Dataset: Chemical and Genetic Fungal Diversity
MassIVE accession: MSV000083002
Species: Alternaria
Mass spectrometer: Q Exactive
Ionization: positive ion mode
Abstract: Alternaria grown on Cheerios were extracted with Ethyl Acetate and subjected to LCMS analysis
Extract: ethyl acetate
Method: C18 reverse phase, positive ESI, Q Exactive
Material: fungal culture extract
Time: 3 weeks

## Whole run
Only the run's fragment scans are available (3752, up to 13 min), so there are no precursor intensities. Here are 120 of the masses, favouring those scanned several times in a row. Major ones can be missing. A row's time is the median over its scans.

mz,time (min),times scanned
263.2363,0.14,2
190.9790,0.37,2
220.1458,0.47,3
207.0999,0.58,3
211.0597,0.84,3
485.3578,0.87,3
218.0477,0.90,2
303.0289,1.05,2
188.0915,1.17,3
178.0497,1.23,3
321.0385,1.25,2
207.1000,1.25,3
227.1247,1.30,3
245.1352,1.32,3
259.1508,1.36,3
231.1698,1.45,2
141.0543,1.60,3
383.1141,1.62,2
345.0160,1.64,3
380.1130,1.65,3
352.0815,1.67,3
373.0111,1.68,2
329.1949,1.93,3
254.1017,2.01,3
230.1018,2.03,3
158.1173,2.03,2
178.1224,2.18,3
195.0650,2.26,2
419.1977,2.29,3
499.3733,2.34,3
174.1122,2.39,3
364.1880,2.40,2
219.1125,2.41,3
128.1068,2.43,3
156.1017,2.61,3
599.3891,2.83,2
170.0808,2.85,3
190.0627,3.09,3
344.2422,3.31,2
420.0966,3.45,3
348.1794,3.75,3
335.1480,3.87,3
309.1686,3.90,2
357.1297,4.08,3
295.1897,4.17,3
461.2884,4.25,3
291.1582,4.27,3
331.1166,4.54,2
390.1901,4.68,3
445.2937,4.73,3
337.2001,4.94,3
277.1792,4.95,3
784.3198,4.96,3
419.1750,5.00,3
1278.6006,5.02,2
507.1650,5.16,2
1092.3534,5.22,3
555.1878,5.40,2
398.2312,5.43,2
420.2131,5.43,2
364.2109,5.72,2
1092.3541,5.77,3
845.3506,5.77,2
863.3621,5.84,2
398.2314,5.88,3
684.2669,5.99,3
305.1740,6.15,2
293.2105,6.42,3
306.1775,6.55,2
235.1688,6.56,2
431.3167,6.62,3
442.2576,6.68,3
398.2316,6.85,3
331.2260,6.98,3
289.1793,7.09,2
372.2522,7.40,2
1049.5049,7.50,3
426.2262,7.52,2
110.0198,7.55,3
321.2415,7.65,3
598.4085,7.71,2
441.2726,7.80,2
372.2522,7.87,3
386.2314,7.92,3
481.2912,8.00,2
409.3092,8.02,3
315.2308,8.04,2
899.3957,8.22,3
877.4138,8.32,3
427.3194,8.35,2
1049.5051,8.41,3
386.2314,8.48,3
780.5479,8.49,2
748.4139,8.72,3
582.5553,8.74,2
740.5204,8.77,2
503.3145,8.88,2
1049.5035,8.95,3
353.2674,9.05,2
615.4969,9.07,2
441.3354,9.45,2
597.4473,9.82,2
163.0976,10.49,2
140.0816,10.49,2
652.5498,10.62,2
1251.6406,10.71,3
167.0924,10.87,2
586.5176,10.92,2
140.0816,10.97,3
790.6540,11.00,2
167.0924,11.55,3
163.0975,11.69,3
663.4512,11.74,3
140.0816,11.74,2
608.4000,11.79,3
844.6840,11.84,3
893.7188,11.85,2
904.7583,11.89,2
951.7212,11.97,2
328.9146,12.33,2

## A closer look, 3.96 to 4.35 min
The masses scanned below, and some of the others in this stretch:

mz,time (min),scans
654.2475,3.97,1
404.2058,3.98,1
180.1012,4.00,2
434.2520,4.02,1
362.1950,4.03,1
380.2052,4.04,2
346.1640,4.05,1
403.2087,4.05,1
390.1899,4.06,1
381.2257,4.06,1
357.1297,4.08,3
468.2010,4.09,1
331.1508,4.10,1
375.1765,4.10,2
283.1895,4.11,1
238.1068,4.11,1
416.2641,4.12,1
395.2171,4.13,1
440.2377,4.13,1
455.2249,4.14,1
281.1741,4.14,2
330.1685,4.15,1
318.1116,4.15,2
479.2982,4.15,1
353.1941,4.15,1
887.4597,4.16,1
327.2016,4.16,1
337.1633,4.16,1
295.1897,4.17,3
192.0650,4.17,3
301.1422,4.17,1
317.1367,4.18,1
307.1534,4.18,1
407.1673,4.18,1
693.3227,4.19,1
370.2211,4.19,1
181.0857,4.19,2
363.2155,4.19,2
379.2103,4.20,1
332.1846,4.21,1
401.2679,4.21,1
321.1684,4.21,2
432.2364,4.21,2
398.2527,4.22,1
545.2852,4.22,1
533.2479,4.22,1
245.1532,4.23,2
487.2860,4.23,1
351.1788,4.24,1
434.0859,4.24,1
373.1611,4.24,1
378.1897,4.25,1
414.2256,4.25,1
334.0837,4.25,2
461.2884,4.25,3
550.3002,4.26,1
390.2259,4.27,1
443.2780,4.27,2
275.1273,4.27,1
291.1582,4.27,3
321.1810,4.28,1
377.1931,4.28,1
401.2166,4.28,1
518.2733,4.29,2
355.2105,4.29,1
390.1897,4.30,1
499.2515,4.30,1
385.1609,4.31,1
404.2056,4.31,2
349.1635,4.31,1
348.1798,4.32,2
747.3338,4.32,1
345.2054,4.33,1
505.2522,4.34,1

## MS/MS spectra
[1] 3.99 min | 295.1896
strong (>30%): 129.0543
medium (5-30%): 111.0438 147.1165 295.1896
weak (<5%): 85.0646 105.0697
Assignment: Ion C17H27O4+, likely [M+H]+ of C17H26O4; structure open.
Peaks:
m/z 295.1896 C17H27O4+ (precursor)
m/z 147.1165 C11H15+ loss of C6H12O4
m/z 129.0543 C6H9O3+ loss of C11H18O
m/z 111.0438 C6H7O2+ loss of C11H20O2
m/z 105.0697 C8H9+ loss of C9H18O4
m/z 85.0646 C5H9O+

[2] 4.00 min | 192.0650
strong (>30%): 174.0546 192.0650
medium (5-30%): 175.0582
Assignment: The ion is C10H10NO3+.
Peaks:
m/z 192.0650 C10H10NO3+ (precursor)
m/z 174.0546 C10H8NO2+ loss of H2O

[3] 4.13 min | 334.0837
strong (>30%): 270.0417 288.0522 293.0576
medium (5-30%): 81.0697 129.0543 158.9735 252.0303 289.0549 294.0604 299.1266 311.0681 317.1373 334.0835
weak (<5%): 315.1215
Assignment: By mass alone: 129.0543 C6H9O3+, 81.0697 C6H9+. No formula scored well. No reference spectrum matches.

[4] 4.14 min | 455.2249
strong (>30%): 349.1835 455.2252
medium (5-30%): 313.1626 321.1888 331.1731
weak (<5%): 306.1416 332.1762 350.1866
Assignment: Tentatively CC(C)CC1NC(=O)C(C)N(C)C(=O)CNC(=O)C(C(O)c2ccccc2)N(C)C1=O or a related isomer (C22H32N4O5, [M+Na]+).
Peaks:
m/z 455.2252 C22H32N4NaO5+ (precursor)
m/z 349.1835 C15H26N4NaO4+ loss of C7H6O
m/z 331.1731 C15H24N4NaO3+ loss of C7H8O2
m/z 321.1888 C14H26N4NaO3+ loss of C8H6O2
m/z 313.1626 C15H22N4NaO2+ loss of C7H10O3
m/z 306.1416 C13H21N3NaO4+ loss of C9H11NO

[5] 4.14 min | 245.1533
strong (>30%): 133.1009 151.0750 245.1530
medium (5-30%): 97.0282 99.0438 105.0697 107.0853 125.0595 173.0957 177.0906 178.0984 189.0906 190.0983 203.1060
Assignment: The ion is C16H21O2+.
Peaks:
m/z 245.1530 C16H21O2+ (precursor)
m/z 203.1060 C13H15O2+ loss of C3H6
m/z 190.0983 C12H14O2+•
m/z 189.0906 C12H13O2+ loss of C4H8
m/z 178.0984 C11H14O2+•
m/z 177.0906 C11H13O2+ loss of C5H8
m/z 173.0957 C12H13O+ loss of C4H8O
m/z 151.0750 C9H11O2+ loss of C7H10
m/z 133.1009 C10H13+ loss of C6H8O2
m/z 125.0595 C7H9O2+ loss of C9H12
m/z 107.0853 C8H11+ loss of C8H10O2
m/z 105.0697 C8H9+ loss of C8H12O2
m/z 99.0438 C5H7O2+ loss of C11H14
m/z 97.0282 C5H5O2+ loss of C11H16

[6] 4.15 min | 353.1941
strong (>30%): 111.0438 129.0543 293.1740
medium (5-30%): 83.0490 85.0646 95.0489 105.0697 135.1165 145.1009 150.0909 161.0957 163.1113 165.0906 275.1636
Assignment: Best ion formula, uncertain: C19H29O6+. This scan alone may not settle the call.
Peaks:
m/z 293.1740 C17H25O4+ loss of C2H4O2
m/z 275.1636 C17H23O3+ loss of C2H6O3
m/z 165.0906 C10H13O2+ loss of C9H16O4
m/z 163.1113 C11H15O+ loss of C8H14O5
m/z 161.0957 C11H13O+ loss of C8H16O5
m/z 145.1009 C11H13+
m/z 135.1165 C10H15+
m/z 129.0543 C6H9O3+
m/z 111.0438 C6H7O2+
m/z 105.0697 C8H9+
m/z 95.0489 C6H7O+
m/z 85.0646 C5H9O+
m/z 83.0490 C5H7O+

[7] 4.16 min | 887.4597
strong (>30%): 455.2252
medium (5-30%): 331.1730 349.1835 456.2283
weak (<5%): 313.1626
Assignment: Elutes with scan 4, and together they fit one molecule, C22H32N4O5, as [M+Na]+ there and [2M+Na]+ here. The ion is then C44H64N8NaO10+.
Peaks:
m/z 313.1626 C15H22N4NaO2+

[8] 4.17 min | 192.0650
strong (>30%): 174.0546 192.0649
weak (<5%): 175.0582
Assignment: The ion is C10H10NO3+.
Peaks:
m/z 192.0649 C10H10NO3+ (precursor)
m/z 174.0546 C10H8NO2+ loss of H2O

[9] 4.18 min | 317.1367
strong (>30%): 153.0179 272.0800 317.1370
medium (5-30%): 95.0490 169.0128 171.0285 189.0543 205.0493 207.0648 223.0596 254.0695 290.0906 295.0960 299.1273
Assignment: Best ion formula, uncertain: C18H21O5+. Possibly formed in the source.
Peaks:
m/z 317.1370 C18H21O5+ (precursor)
m/z 299.1273 C18H19O4+ loss of H2O
m/z 223.0596 C11H11O5+ loss of C7H10
m/z 207.0648 C11H11O4+ loss of C7H10O
m/z 205.0493 C11H9O4+ loss of C7H12O
m/z 189.0543 C11H9O3+ loss of C7H12O2
m/z 171.0285 C7H7O5+ loss of C11H14
m/z 169.0128 C7H5O5+ loss of C11H16
m/z 153.0179 C7H5O4+ loss of C11H16O
m/z 95.0490 C6H7O+

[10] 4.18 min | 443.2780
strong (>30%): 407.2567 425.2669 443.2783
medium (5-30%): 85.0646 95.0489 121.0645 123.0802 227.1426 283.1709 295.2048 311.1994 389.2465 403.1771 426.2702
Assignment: The ion is C27H39O5+.
Peaks:
m/z 443.2783 C27H39O5+ (precursor)
m/z 425.2669 C27H37O4+ loss of H2O
m/z 407.2567 C27H35O3+ loss of 2 H2O
m/z 389.2465 C27H33O2+ loss of 3 H2O
m/z 311.1994 C21H27O2+ loss of C6H12O3
m/z 295.2048 C21H27O+ loss of C6H12O4
m/z 227.1426 C16H19O+
m/z 123.0802 C8H11O+
m/z 121.0645 C8H9O+
m/z 95.0489 C6H7O+
m/z 85.0646 C5H9O+

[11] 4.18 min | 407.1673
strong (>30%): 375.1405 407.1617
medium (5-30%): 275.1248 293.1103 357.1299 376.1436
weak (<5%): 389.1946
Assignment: Ion C19H28NaO8+, likely [M+Na]+ of C19H28O8; structure open.
Peaks:
m/z 375.1405 C18H24NaO7+ loss of CH4O
m/z 275.1248 C14H20NaO4+ loss of C5H8O4

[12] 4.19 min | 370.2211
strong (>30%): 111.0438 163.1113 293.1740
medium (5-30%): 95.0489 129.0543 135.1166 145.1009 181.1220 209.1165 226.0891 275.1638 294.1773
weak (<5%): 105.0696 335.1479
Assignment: Ion C19H32NO6+, likely [M+NH4]+ of C19H28O6; structure open.
Peaks:
m/z 293.1740 C17H25O4+ loss of C2H7NO2
m/z 275.1638 C17H23O3+
m/z 209.1165 C12H17O3+ loss of C7H15NO3
m/z 181.1220 C11H17O2+ loss of C8H15NO4
m/z 163.1113 C11H15O+
m/z 145.1009 C11H13+
m/z 135.1166 C10H15+
m/z 129.0543 C6H9O3+
m/z 111.0438 C6H7O2+
m/z 105.0696 C8H9+
m/z 95.0489 C6H7O+

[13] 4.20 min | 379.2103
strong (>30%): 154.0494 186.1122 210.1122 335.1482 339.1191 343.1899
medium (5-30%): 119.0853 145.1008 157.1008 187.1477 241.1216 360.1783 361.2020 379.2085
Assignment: Ion C21H31O6+, likely [M+H]+ of C21H30O6; structure open. This scan alone may not settle the call.
Peaks:
m/z 379.2085 C21H31O6+ (precursor)
m/z 343.1899 C21H27O4+ loss of 2 H2O
m/z 335.1482 C18H23O6+ loss of C3H8
m/z 187.1477 C14H19+ loss of C7H12O6
m/z 157.1008 C12H13+
m/z 145.1008 C11H13+
m/z 119.0853 C9H11+

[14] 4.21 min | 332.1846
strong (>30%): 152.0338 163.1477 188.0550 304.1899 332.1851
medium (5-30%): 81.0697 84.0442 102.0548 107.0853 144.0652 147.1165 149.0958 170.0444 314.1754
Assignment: The ion is C19H26NO4+.
Peaks:
m/z 332.1851 C19H26NO4+ (precursor)
m/z 314.1754 C19H24NO3+ loss of H2O
m/z 304.1899 C18H26NO3+ loss of CO
m/z 170.0444 C7H8NO4+ loss of C12H18
m/z 163.1477 C12H19+ loss of C7H7NO4
m/z 152.0338 C7H6NO3+ loss of C12H20O
m/z 149.0958 C10H13O+ loss of C9H13NO3
m/z 147.1165 C11H15+ loss of C8H11NO4
m/z 144.0652 C6H10NO3+ loss of C13H16O
m/z 107.0853 C8H11+
m/z 102.0548 C4H8NO2+
m/z 84.0442 C4H6NO+
m/z 81.0697 C6H9+

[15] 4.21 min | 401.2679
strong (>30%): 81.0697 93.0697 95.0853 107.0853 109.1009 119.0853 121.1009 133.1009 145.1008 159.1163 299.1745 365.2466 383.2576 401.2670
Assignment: Neutral losses: H2O to 383.2576, 2 H2O to 365.2466. By mass alone: 159.1163 C12H15+, 145.1008 C11H13+, 133.1009 C10H13+, 121.1009 C9H13+, 119.0853 C9H11+, 109.1009 C8H13+, 107.0853 C8H11+, 95.0853 C7H11+, 93.0697 C7H9+, 81.0697 C6H9+. No formula scored well. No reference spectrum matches.

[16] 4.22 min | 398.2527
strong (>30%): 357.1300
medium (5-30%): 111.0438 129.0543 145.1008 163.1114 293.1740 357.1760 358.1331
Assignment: The ion is C21H36NO6+. This scan alone may not settle the call. Some main peaks are unassigned, so the spectrum may be mixed.

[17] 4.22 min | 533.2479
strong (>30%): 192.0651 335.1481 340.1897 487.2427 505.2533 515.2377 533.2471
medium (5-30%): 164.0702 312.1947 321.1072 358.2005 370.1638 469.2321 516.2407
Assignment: Ion C27H37N2O9+, likely [M+H]+ of C27H36N2O9; structure open.
Peaks:
m/z 533.2471 C27H37N2O9+ (precursor)
m/z 515.2377 C27H35N2O8+ loss of H2O
m/z 505.2533 C26H37N2O8+ loss of CO
m/z 487.2427 C26H35N2O7+ loss of CH2O2
m/z 469.2321 C26H33N2O6+ loss of CH2O2 + H2O
m/z 370.1638 C21H24NO5+ loss of C6H13NO4
m/z 358.2005 C21H28NO4+ loss of C6H9NO5
m/z 340.1897 C21H26NO3+ loss of C6H11NO6
m/z 335.1481 C18H23O6+ loss of C9H14N2O3
m/z 321.1072 C15H17N2O6+
m/z 312.1947 C20H26NO2+
m/z 192.0651 C10H10NO3+
m/z 164.0702 C9H10NO2+

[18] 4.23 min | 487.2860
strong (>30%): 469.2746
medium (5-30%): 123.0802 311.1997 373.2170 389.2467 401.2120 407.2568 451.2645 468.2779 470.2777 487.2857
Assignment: Neutral losses: H2O to 469.2746. By mass alone: 123.0802 C8H11O+. Formula candidates: C29H43O4S+, score 0.25. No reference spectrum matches.

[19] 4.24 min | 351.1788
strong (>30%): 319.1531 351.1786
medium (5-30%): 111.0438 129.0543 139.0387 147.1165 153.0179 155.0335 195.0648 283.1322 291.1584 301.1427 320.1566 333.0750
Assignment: Ion C19H27O6+, likely [M+H]+ of C19H26O6; structure open.
Peaks:
m/z 351.1786 C19H27O6+ (precursor)
m/z 319.1531 C18H23O5+ loss of CH4O
m/z 301.1427 C18H21O4+
m/z 291.1584 C17H23O4+ loss of C2H4O2
m/z 283.1322 C18H19O3+
m/z 195.0648 C10H11O4+ loss of C9H16O2
m/z 155.0335 C7H7O4+ loss of C12H20O2
m/z 153.0179 C7H5O4+ loss of C12H22O2
m/z 147.1165 C11H15+
m/z 139.0387 C7H7O3+
m/z 129.0543 C6H9O3+
m/z 111.0438 C6H7O2+

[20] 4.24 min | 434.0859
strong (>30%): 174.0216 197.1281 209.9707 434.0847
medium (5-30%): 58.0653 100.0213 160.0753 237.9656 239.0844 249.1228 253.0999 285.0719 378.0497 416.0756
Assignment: Neutral losses: H2O to 416.0756. By mass alone: 58.0653 C3H8N+. No formula scored well. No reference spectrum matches.

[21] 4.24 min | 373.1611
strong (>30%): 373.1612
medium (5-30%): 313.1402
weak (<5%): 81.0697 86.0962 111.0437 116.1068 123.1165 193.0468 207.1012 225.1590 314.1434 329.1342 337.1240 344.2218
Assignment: Appears at about the same time as scan 19, and the two masses fit one molecule, C19H26O6, as [M+H]+ there and [M+Na]+ here. So this ion is probably C19H26NaO6+.
Peaks:
m/z 373.1612 C19H26NaO6+ (precursor)
m/z 313.1402 C17H22NaO4+ loss of C2H4O2
m/z 207.1012 C12H15O3+ loss of C7H11NaO3
m/z 193.0468 C8H10NaO4+ loss of C11H16O2
m/z 123.1165 C9H15+
m/z 111.0437 C6H7O2+
m/z 81.0697 C6H9+

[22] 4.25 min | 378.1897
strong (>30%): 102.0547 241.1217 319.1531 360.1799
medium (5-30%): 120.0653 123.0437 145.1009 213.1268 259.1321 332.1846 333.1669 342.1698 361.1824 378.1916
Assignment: Ion C20H28NO6+, likely [M+H]+ of C20H27NO6; structure open.
Peaks:
m/z 378.1916 C20H28NO6+ (precursor)
m/z 360.1799 C20H26NO5+ loss of H2O
m/z 342.1698 C20H24NO4+ loss of 2 H2O
m/z 332.1846 C19H26NO4+ loss of CH2O2
m/z 319.1531 C18H23O5+ loss of C2H5NO
m/z 259.1321 C16H19O3+ loss of C4H9NO3
m/z 241.1217 C16H17O2+ loss of C4H11NO4
m/z 213.1268 C15H17O+ loss of C5H11NO5
m/z 145.1009 C11H13+
m/z 123.0437 C7H7O2+
m/z 120.0653 C4H10NO3+
m/z 102.0547 C4H8NO2+

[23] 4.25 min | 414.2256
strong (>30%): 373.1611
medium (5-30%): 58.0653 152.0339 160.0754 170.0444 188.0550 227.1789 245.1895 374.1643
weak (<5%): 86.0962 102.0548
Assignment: Best ion formula, uncertain: C24H32NO5+. This scan alone may not settle the call. Some main peaks are unassigned, so the spectrum may be mixed.

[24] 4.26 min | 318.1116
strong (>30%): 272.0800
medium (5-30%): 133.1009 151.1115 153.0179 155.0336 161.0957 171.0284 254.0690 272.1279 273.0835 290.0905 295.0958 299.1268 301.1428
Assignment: By mass alone: 171.0284 C7H7O5+, 155.0336 C7H7O4+, 151.1115 C10H15O+, 133.1009 C10H13+. No formula scored well. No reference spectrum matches.

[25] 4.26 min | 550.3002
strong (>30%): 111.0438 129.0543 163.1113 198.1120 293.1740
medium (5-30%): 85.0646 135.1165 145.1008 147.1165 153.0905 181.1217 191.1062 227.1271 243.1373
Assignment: Best ion formula, uncertain: C29H44NO9+.
Peaks:
m/z 293.1740 C17H25O4+
m/z 243.1373 C16H19O2+
m/z 227.1271 C12H19O4+
m/z 198.1120 C10H16NO3+
m/z 191.1062 C12H15O2+
m/z 181.1217 C11H17O2+
m/z 163.1113 C11H15O+
m/z 153.0905 C9H13O2+
m/z 147.1165 C11H15+
m/z 145.1008 C11H13+
m/z 135.1165 C10H15+
m/z 129.0543 C6H9O3+
m/z 111.0438 C6H7O2+
m/z 85.0646 C5H9O+

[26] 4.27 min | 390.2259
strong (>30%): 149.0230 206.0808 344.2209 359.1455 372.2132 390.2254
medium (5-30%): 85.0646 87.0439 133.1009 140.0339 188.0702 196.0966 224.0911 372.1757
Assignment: The ion is C22H32NO5+.
Peaks:
m/z 390.2254 C22H32NO5+ (precursor)
m/z 344.2209 C21H30NO3+ loss of CH2O2
m/z 224.0911 C11H14NO4+ loss of C11H18O
m/z 206.0808 C11H12NO3+ loss of C11H20O2
m/z 196.0966 C10H14NO3+ loss of C12H18O2
m/z 188.0702 C11H10NO2+
m/z 149.0230 C8H5O3+
m/z 140.0339 C6H6NO3+
m/z 133.1009 C10H13+
m/z 87.0439 C4H7O2+
m/z 85.0646 C5H9O+

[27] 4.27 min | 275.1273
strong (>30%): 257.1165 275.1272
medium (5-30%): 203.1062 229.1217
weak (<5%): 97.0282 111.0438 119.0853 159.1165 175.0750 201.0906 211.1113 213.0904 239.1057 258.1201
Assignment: Ion C16H19O4+, likely [M+H]+ of C16H18O4; structure open.
Peaks:
m/z 275.1272 C16H19O4+ (precursor)
m/z 257.1165 C16H17O3+ loss of H2O
m/z 239.1057 C16H15O2+ loss of 2 H2O
m/z 229.1217 C15H17O2+ loss of CH2O2
m/z 213.0904 C14H13O2+ loss of C2H6O2
m/z 211.1113 C15H15O+ loss of CH2O2 + H2O
m/z 203.1062 C13H15O2+ loss of C3H4O2
m/z 201.0906 C13H13O2+ loss of C3H6O2
m/z 175.0750 C11H11O2+ loss of C5H8O2
m/z 159.1165 C12H15+ loss of C4H4O4
m/z 119.0853 C9H11+ loss of C7H8O4
m/z 111.0438 C6H7O2+ loss of C10H12O2
m/z 97.0282 C5H5O2+ loss of C11H14O2

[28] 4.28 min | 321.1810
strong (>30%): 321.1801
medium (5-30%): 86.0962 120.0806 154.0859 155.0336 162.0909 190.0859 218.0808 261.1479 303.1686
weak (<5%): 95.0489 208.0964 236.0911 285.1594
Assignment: Reads as metal adduct ion.

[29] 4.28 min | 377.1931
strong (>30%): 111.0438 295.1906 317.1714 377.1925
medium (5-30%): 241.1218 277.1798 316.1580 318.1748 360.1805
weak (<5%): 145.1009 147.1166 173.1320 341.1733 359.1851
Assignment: Best ion formula, uncertain: C19H30NaO6+. This scan alone may not settle the call.
Peaks:
m/z 377.1925 C19H30NaO6+ (precursor)
m/z 317.1714 C17H26NaO4+ loss of C2H4O2
m/z 295.1906 C17H27O4+ loss of C2H3NaO2
m/z 277.1798 C17H25O3+ loss of C2H5NaO3
m/z 241.1218 C16H17O2+
m/z 173.1320 C13H17+
m/z 147.1166 C11H15+
m/z 145.1009 C11H13+
m/z 111.0438 C6H7O2+

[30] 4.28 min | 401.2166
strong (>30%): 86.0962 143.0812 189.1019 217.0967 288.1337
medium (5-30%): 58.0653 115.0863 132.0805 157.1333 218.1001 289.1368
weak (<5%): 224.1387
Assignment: Tentatively CC(C)CC1NC(=O)C(C)NC(=O)CNC(=O)C(=Cc2ccccc2)N(C)C1=O or a related isomer (C21H28N4O4, [M+H]+). Likely class: Carboxylic acids and derivatives.
Peaks:
m/z 288.1337 C15H18N3O3+ loss of C6H11NO
m/z 224.1387 C11H18N3O2+ loss of C10H11NO2
m/z 217.0967 C12H13N2O2+ loss of C9H16N2O2
m/z 189.1019 C11H13N2O+
m/z 157.1333 C8H17N2O+
m/z 143.0812 C6H11N2O2+
m/z 132.0805 C9H10N+
m/z 115.0863 C5H11N2O+
m/z 86.0962 C5H12N+
m/z 58.0653 C3H8N+
Chance of each structure for C21H28N4O4 [M+H]+:
CC(C)CC1NC(=O)C(C)NC(=O)CNC(=O)C(=Cc2ccccc2)N(C)C1=O, p=22%
CCC(C)C1NC(=O)C(C)NC(=O)CNC(=O)C(=Cc2ccccc2)N(C)C1=O (in silico), p=3%
other, p=75%

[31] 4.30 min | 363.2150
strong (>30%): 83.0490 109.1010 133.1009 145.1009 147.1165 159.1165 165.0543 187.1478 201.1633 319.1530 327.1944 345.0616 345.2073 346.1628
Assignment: Ion C21H31O5+, likely [M+H]+ of C21H30O5; structure open.
Peaks:
m/z 327.1944 C21H27O3+ loss of 2 H2O
m/z 319.1530 C18H23O5+ loss of C3H8
m/z 201.1633 C15H21+ loss of C6H10O5
m/z 187.1478 C14H19+ loss of C7H12O5
m/z 165.0543 C9H9O3+ loss of C12H22O2
m/z 159.1165 C12H15+
m/z 147.1165 C11H15+
m/z 145.1009 C11H13+
m/z 133.1009 C10H13+
m/z 109.1010 C8H13+
m/z 83.0490 C5H7O+

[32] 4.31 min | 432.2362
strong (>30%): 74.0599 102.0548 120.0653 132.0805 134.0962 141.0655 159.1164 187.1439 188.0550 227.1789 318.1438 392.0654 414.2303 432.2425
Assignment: By mass alone: 159.1164 C12H15+, 141.0655 C6H9N2O2+, 134.0962 C9H12N+, 132.0805 C9H10N+, 120.0653 C4H10NO3+, 102.0548 C4H8NO2+, 74.0599 C3H8NO+. No formula scored well. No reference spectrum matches.

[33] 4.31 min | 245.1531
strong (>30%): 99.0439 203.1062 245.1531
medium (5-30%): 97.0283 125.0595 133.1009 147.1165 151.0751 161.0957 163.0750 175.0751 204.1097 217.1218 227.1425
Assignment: The ion is C16H21O2+.
Peaks:
m/z 245.1531 C16H21O2+ (precursor)
m/z 227.1425 C16H19O+ loss of H2O
m/z 217.1218 C14H17O2+ loss of C2H4
m/z 203.1062 C13H15O2+ loss of C3H6
m/z 175.0751 C11H11O2+ loss of C5H10
m/z 163.0750 C10H11O2+ loss of C6H10
m/z 161.0957 C11H13O+ loss of C5H8O
m/z 151.0751 C9H11O2+ loss of C7H10
m/z 147.1165 C11H15+ loss of C5H6O2
m/z 133.1009 C10H13+ loss of C6H8O2
m/z 125.0595 C7H9O2+ loss of C9H12
m/z 99.0439 C5H7O2+ loss of C11H14
m/z 97.0283 C5H5O2+ loss of C11H16

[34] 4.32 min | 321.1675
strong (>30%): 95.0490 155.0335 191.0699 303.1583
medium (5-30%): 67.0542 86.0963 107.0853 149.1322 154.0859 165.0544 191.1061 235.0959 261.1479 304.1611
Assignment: Neutral losses: H2O to 303.1583, C2H4O2 to 261.1479. By mass alone: 155.0335 C7H7O4+, 154.0859 C8H12NO2+, 149.1322 C11H17+, 107.0853 C8H11+, 95.0490 C6H7O+, 86.0963 C5H12N+, 67.0542 C5H7+. Formula candidates: C17H22N4NaO+, score 0.09. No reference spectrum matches.

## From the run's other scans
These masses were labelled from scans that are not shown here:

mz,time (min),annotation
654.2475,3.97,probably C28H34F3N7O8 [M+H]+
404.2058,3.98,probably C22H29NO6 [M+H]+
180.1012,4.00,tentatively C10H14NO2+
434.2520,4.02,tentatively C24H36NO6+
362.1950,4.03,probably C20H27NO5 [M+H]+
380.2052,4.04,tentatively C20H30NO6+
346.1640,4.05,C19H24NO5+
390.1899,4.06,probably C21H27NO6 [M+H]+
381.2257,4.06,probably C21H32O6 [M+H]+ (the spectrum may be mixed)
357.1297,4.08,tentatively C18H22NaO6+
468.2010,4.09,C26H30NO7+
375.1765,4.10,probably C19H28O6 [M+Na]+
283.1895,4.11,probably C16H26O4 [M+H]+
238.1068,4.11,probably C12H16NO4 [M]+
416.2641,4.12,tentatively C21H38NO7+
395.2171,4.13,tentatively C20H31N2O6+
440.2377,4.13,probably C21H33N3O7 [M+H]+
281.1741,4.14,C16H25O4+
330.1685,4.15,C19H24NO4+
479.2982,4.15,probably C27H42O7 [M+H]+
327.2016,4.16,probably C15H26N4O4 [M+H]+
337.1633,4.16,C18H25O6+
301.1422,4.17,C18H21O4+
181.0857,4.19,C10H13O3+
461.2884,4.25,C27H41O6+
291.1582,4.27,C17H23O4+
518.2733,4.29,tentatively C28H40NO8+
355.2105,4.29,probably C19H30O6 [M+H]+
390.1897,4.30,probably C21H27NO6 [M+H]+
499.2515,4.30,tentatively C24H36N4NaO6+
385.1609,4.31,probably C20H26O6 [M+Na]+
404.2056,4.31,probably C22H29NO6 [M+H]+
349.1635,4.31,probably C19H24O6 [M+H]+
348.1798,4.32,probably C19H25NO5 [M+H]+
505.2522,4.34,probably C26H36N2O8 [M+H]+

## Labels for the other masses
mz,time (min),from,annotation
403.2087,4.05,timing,probably [M+Na]+ of the molecule that gives 381.2257 (C21H32O6)
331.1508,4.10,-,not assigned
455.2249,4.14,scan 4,"tentatively CC(C)CC1NC(=O)C(C)N(C)C(=O)CNC(=O)C(C(O)c2ccccc2)N(C)C1=O or an isomer, C22H32N4O5 [M+Na]+"
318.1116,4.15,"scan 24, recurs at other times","not assigned (perhaps background, or a peak's tail)"
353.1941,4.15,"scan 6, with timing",probably [M+H]+ of the molecule that gives 370.2211 (C19H28O6)
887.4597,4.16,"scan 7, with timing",probably [2M+Na]+ of the molecule that gives 455.2249 (C22H32N4O5)
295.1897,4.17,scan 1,probably C17H26O4 [M+H]+
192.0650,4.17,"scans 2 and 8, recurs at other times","C10H10NO3+ (perhaps background, or a peak's tail)"
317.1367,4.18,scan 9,tentatively C18H21O5+
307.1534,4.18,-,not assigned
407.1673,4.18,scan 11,probably C19H28O8 [M+Na]+
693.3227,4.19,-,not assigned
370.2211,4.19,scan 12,probably C19H28O6 [M+NH4]+
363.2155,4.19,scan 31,probably C21H30O5 [M+H]+
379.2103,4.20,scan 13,probably C21H30O6 [M+H]+
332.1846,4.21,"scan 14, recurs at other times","C19H26NO4+ (perhaps background, or a peak's tail)"
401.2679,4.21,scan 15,not assigned
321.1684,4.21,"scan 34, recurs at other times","not assigned (perhaps background, or a peak's tail)"
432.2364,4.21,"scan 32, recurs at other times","not assigned (perhaps background, or a peak's tail)"
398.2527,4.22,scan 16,probably C21H36NO6+ (the spectrum may be mixed)
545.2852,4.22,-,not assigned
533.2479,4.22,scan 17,probably C27H36N2O9 [M+H]+
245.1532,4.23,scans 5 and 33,C16H21O2+
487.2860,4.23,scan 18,not assigned
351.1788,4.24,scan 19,probably C19H26O6 [M+H]+
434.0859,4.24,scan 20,not assigned
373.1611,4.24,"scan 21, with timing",probably [M+Na]+ of the molecule that gives 351.1788 (C19H26O6)
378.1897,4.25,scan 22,probably C20H27NO6 [M+H]+
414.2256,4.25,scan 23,tentatively C24H32NO5+ (the spectrum may be mixed)
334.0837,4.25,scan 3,not assigned
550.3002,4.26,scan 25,tentatively C29H44NO9+
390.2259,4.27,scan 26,C22H32NO5+
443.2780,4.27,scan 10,C27H39O5+
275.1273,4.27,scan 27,probably C16H18O4 [M+H]+
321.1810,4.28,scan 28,probably a metal adduct ion
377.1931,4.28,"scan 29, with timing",probably [M+Na]+ of the molecule that gives 355.2105 (C19H30O6)
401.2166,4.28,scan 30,"tentatively CC(C)CC1NC(=O)C(C)NC(=O)CNC(=O)C(=Cc2ccccc2)N(C)C1=O or an isomer, C21H28N4O4 [M+H]+"
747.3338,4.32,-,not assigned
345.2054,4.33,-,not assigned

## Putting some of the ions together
- At 4.06 min, 2 masses probably come from one molecule, C21H32O6: 381.2257 [M+H]+ and 403.2087 [M+Na]+.
- At 4.14 min, 2 masses probably come from one molecule, tentatively CC(C)CC1NC(=O)C(C)N(C)C(=O)CNC(=O)C(C(O)c2ccccc2)N(C)C1=O or an isomer (C22H32N4O5): 455.2249 [M+Na]+ and 887.4597 [2M+Na]+.
- At 4.19 min, 2 masses probably come from one molecule, C19H28O6: 370.2211 [M+NH4]+ and 353.1941 [M+H]+.
- At 4.24 min, 2 masses probably come from one molecule, C19H26O6: 351.1788 [M+H]+ and 373.1611 [M+Na]+.
- At 4.29 min, 2 masses probably come from one molecule, C19H30O6: 355.2105 [M+H]+ and 377.1931 [M+Na]+.